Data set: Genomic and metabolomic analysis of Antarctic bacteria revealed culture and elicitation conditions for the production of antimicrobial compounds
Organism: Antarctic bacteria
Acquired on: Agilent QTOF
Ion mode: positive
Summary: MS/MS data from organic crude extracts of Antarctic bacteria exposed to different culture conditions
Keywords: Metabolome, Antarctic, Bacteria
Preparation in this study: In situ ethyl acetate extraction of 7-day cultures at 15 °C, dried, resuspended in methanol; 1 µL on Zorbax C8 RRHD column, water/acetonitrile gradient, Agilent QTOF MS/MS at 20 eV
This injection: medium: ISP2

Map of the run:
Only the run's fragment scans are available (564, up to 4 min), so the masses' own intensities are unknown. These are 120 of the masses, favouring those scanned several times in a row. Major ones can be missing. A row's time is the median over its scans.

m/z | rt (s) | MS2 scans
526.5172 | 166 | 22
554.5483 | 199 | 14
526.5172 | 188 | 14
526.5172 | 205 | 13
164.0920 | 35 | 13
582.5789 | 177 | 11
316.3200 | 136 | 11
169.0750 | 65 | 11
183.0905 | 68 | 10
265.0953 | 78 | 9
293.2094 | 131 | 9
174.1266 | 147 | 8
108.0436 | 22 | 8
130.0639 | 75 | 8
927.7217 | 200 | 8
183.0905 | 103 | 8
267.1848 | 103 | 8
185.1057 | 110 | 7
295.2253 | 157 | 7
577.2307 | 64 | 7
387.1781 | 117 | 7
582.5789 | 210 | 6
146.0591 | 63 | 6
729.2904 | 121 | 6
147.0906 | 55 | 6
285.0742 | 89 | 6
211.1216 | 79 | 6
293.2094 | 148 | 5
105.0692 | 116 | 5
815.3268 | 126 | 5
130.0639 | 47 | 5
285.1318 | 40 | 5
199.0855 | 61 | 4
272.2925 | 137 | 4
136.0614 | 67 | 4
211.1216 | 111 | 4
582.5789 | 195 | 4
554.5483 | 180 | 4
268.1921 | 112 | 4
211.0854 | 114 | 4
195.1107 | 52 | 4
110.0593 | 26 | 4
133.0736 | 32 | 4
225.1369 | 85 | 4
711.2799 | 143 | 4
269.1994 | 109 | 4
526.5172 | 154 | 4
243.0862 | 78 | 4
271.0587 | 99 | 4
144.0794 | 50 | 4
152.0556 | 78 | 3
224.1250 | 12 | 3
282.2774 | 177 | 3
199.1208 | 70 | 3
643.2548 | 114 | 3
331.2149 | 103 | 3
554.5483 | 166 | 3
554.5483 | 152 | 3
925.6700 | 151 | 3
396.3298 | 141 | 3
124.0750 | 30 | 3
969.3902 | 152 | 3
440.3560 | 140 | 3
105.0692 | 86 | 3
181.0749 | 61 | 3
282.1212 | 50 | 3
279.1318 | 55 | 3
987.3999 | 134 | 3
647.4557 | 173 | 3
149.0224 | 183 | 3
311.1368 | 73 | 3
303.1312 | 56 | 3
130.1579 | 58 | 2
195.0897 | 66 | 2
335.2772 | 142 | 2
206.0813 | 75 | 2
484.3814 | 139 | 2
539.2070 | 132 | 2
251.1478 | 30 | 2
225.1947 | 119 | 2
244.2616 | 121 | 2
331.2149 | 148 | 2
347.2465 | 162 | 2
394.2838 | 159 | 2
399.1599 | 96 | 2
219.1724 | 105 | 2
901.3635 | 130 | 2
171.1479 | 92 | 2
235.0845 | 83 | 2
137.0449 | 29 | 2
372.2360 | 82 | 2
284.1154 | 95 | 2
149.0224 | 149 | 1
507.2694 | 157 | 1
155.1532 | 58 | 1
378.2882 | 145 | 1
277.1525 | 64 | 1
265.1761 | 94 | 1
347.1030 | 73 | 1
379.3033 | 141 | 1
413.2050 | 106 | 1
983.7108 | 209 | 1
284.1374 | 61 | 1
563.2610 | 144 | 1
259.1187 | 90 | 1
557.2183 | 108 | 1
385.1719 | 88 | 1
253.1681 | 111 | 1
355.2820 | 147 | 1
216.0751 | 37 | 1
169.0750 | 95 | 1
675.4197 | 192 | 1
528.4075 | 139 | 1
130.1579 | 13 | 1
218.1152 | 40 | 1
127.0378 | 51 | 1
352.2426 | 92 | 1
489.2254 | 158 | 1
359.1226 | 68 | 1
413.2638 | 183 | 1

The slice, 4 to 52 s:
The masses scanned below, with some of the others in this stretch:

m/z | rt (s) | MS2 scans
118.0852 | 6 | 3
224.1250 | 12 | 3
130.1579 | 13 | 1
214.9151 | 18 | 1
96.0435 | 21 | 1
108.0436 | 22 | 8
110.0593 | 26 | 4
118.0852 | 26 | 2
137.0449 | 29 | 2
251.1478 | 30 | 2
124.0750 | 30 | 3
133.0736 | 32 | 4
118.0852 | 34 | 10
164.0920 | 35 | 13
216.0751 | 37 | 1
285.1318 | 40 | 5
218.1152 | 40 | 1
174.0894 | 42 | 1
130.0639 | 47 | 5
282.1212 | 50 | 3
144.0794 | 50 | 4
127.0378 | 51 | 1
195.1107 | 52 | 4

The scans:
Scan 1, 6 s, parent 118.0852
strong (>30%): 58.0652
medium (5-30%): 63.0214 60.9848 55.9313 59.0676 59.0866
The ion is C5H12NO2+. Class: Carboxylic acids and derivatives.
Peaks: 58.0652 = C3H8N+ loss of C2H4O2; 59.0866 = C4H11+ loss of CHNO2

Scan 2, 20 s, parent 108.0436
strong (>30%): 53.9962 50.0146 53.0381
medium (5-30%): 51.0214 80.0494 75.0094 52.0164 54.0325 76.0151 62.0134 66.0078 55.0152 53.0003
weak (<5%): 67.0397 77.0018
The ion is C6H6NO+.
Peaks: 51.0214 = C4H3+ loss of C2H3NO; 53.0381 = C4H5+ loss of C2HNO; 53.9962 = C2NO+ loss of C4H6; 54.0325 = C3H4N+ loss of C3H2O; 80.0494 = C5H6N+ loss of CO

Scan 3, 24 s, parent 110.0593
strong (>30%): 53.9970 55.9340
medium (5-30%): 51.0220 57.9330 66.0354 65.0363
C6H8NO+; most likely C6H7NO as [M+H]+. No structure assigned.
Peaks: 51.0220 = C4H3+ loss of C2H5NO; 53.9970 = C2NO+ loss of C4H8

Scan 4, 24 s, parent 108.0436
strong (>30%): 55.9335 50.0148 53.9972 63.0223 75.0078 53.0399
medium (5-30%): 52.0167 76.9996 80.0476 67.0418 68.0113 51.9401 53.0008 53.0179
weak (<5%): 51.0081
C6H6NO+; most likely C6H5NO as [M+H]+. No structure assigned. A better scan would help confirm this.
Peaks: 53.0008 = C3HO+ loss of C3H5N; 53.0399 = C4H5+ loss of C2HNO; 53.9972 = C2NO+ loss of C4H6; 63.0223 = C5H3+ loss of CH3NO; 68.0113 = C3H2NO+ loss of C3H4; 80.0476 = C5H6N+ loss of CO

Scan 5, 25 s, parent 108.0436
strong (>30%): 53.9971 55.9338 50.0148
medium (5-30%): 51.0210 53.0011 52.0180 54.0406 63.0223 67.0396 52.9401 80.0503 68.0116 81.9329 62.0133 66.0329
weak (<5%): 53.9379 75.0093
C6H6NO+; most likely C6H5NO as [M+H]+. No structure assigned.
Peaks: 52.0180 = C3H2N+ loss of C3H4O; 53.0011 = C3HO+ loss of C3H5N; 53.9971 = C2NO+ loss of C4H6; 63.0223 = C5H3+ loss of CH3NO; 66.0329 = C4H4N+ loss of C2H2O; 68.0116 = C3H2NO+ loss of C3H4; 80.0503 = C5H6N+ loss of CO

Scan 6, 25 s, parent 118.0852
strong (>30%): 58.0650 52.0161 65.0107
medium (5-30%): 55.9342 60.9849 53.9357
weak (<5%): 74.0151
The ion is C5H12NO2+. A better scan would help confirm this. Much of the strong signal is not assigned to this ion.

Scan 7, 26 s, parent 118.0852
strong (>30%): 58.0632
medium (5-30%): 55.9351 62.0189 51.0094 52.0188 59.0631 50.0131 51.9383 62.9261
The ion is C5H12NO2+. A better scan would help confirm this. Much of the strong signal is not assigned to this ion.

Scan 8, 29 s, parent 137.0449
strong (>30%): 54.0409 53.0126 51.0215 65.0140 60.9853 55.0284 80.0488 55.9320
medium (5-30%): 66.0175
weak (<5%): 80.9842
C5H5N4O+; most likely C5H4N4O as [M+H]+. No structure assigned.
Possible structures for C5H4N4O [M+H]+ (probability): 0.17 8H-purin-2-ol, Oc1ncc2c(n1)=NCN=2; 0.11 Allopurinol, Oc1ncnc2n[nH]cc12; 0.05 (5-formyl-2H-imidazol-4-yl)cyanamide, N#CNC1=NCN=C1C=O; 0.04 Hypoxanthine, Oc1ncnc2nc[nH]c12; 0.63 not listed
Peaks: 53.0126 = C2HN2+ loss of C3H4N2O; 55.0284 = C2H3N2+ loss of C3H2N2O; 65.0140 = C3HN2+ loss of C2H4N2O

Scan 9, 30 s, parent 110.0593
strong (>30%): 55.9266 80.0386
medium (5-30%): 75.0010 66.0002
Ion formula probably C6H8NO+. Much of the strong signal is not assigned to this ion.

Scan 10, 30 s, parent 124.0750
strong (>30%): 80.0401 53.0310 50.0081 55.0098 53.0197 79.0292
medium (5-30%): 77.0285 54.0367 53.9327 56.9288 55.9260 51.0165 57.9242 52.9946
The ion is C7H10NO+. A better scan would help confirm this. Much of the strong signal is not assigned to this ion.

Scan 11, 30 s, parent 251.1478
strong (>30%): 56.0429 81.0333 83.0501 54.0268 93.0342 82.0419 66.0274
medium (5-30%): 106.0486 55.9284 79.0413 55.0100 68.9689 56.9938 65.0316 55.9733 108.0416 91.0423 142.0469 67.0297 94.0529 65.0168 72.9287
Fragments with one fitting formula: 83.0501 C5H7O+.

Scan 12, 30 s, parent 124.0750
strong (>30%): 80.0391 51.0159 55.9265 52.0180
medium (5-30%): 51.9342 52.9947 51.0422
Ion formula probably C7H10NO+. Much of the strong signal is not assigned to this ion.

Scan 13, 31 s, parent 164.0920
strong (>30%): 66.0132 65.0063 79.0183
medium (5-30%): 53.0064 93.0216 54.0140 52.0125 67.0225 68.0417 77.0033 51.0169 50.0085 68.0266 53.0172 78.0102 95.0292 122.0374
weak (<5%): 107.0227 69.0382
Ion formula probably C7H10N5+. A better scan would help confirm this. Much of the strong signal is not assigned to this ion.

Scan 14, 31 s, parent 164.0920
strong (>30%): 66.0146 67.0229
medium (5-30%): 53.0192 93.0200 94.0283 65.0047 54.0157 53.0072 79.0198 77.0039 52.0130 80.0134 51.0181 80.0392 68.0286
Ion formula probably C7H10N5+. A better scan would help confirm this. Much of the strong signal is not assigned to this ion.

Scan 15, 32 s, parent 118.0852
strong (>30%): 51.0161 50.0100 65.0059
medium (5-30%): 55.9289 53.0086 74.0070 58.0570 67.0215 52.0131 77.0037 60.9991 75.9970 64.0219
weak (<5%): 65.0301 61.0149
The ion is C5H12NO2+. A better scan would help confirm this. Much of the strong signal is not assigned to this ion.

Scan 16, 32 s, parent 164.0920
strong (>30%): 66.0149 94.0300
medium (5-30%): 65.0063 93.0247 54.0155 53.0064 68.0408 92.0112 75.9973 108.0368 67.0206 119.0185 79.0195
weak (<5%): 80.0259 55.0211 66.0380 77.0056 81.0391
The ion is C7H10N5+. A better scan would help confirm this. Much of the strong signal is not assigned to this ion.

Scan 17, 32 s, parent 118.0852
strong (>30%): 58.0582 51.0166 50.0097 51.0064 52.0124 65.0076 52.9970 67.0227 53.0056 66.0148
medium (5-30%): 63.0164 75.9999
Ion formula probably C5H12NO2+. A better scan would help confirm this. Much of the strong signal is not assigned to this ion.

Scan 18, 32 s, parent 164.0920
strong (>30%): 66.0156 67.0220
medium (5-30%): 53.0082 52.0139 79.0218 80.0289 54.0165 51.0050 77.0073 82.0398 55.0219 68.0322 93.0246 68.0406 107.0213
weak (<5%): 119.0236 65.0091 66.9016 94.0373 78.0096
Ion formula probably C7H10N5+. A better scan would help confirm this. Much of the strong signal is not assigned to this ion.

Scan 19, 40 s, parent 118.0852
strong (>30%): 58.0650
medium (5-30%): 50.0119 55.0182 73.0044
The ion is C5H12NO2+.
Peaks: 55.0182 = C3H3O+; 58.0650 = C3H8N+ loss of C2H4O2

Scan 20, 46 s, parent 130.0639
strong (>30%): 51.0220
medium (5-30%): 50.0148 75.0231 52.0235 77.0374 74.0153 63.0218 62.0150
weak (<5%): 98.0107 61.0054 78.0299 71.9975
[M+H]+, C9H7N, c1ccc2ncccc2c1, Quinoline [level 2] Stereochemistry is not determined. Belongs to Quinolines and derivatives.
Peaks: 51.0220 = C4H3+ loss of C5H5N; 63.0218 = C5H3+ loss of C4H5N; 77.0374 = C6H5+ phenyl

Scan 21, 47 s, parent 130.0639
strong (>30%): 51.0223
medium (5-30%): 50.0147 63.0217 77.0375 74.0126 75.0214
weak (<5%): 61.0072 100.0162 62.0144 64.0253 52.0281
[M+H]+ of Quinoline (C9H7N); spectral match. c1ccc2ncccc2c1 No standard was run, so an isomer is possible. Belongs to Organoheterocyclic compounds > Quinolines and derivatives.
Peaks: 51.0223 = C4H3+ loss of C5H5N; 63.0217 = C5H3+ loss of C4H5N; 77.0375 = C6H5+ phenyl

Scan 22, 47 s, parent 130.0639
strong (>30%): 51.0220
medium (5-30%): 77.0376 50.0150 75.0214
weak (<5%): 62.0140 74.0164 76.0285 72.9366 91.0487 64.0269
[M+H]+, C9H7N, c1ccc2ncccc2c1, Quinoline [level 2]. Compound class: Quinolines and derivatives.
Peaks: 51.0220 = C4H3+ loss of C5H5N; 77.0376 = C6H5+ phenyl

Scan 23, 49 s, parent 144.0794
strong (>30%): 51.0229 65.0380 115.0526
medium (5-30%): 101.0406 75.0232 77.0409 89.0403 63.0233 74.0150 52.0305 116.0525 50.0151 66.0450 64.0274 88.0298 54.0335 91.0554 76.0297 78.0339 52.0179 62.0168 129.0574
The ion is C10H10N+. Class: Quinolines and derivatives.
Peaks: 51.0229 = C4H3+ loss of C6H7N; 52.0179 = C3H2N+ loss of C7H8; 54.0335 = C3H4N+ loss of C7H6; 63.0233 = C5H3+ loss of C5H7N; 65.0380 = C5H5+ loss of C5H5N; 78.0339 = C5H4N+ loss of C5H6; 91.0554 = C7H7+ loss of C3H3N; 115.0526 = C9H7+ loss of CH3N

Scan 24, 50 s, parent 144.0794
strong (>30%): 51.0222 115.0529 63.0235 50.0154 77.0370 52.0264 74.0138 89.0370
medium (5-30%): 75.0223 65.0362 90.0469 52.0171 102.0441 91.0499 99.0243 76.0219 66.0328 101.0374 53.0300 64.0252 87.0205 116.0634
The ion is C10H10N+. Class: Quinolines and derivatives.
Peaks: 51.0222 = C4H3+ loss of C6H7N; 63.0235 = C5H3+ loss of C5H7N; 66.0328 = C4H4N+ loss of C6H6; 77.0370 = C6H5+ loss of C4H5N; 89.0370 = C7H5+ loss of C3H5N; 101.0374 = C8H5+ loss of C2H5N; 115.0529 = C9H7+ loss of CH3N

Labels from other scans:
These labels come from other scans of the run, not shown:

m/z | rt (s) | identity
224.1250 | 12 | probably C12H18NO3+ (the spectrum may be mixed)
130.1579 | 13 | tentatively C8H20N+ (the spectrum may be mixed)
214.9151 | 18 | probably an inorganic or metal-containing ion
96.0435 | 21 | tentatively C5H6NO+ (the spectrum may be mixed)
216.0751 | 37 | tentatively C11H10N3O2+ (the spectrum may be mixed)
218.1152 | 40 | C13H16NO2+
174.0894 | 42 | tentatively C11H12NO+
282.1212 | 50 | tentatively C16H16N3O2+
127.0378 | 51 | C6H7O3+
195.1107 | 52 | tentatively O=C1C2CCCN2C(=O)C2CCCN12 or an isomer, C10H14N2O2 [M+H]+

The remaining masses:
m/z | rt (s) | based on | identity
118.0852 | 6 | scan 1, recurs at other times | C5H12NO2+ (perhaps background, or a peak's tail)
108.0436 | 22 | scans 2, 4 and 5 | probably C6H5NO [M+H]+
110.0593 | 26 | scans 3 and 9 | probably C6H7NO [M+H]+
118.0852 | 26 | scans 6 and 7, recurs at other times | probably C5H12NO2+ (the spectrum may be mixed) (perhaps background, or a peak's tail)
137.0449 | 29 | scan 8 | probably C5H4N4O [M+H]+
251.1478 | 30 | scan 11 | not assigned
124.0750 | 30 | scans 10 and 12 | probably C7H10NO+ (the spectrum may be mixed)
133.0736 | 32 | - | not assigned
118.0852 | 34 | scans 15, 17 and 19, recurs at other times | probably C5H12NO2+ (the spectrum may be mixed) (perhaps background, or a peak's tail)
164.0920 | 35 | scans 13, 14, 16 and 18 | tentatively C7H10N5+ (the spectrum may be mixed)
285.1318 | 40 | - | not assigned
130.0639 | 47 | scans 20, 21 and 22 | putatively Quinoline, C9H7N [M+H]+
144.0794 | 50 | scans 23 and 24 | C10H10N+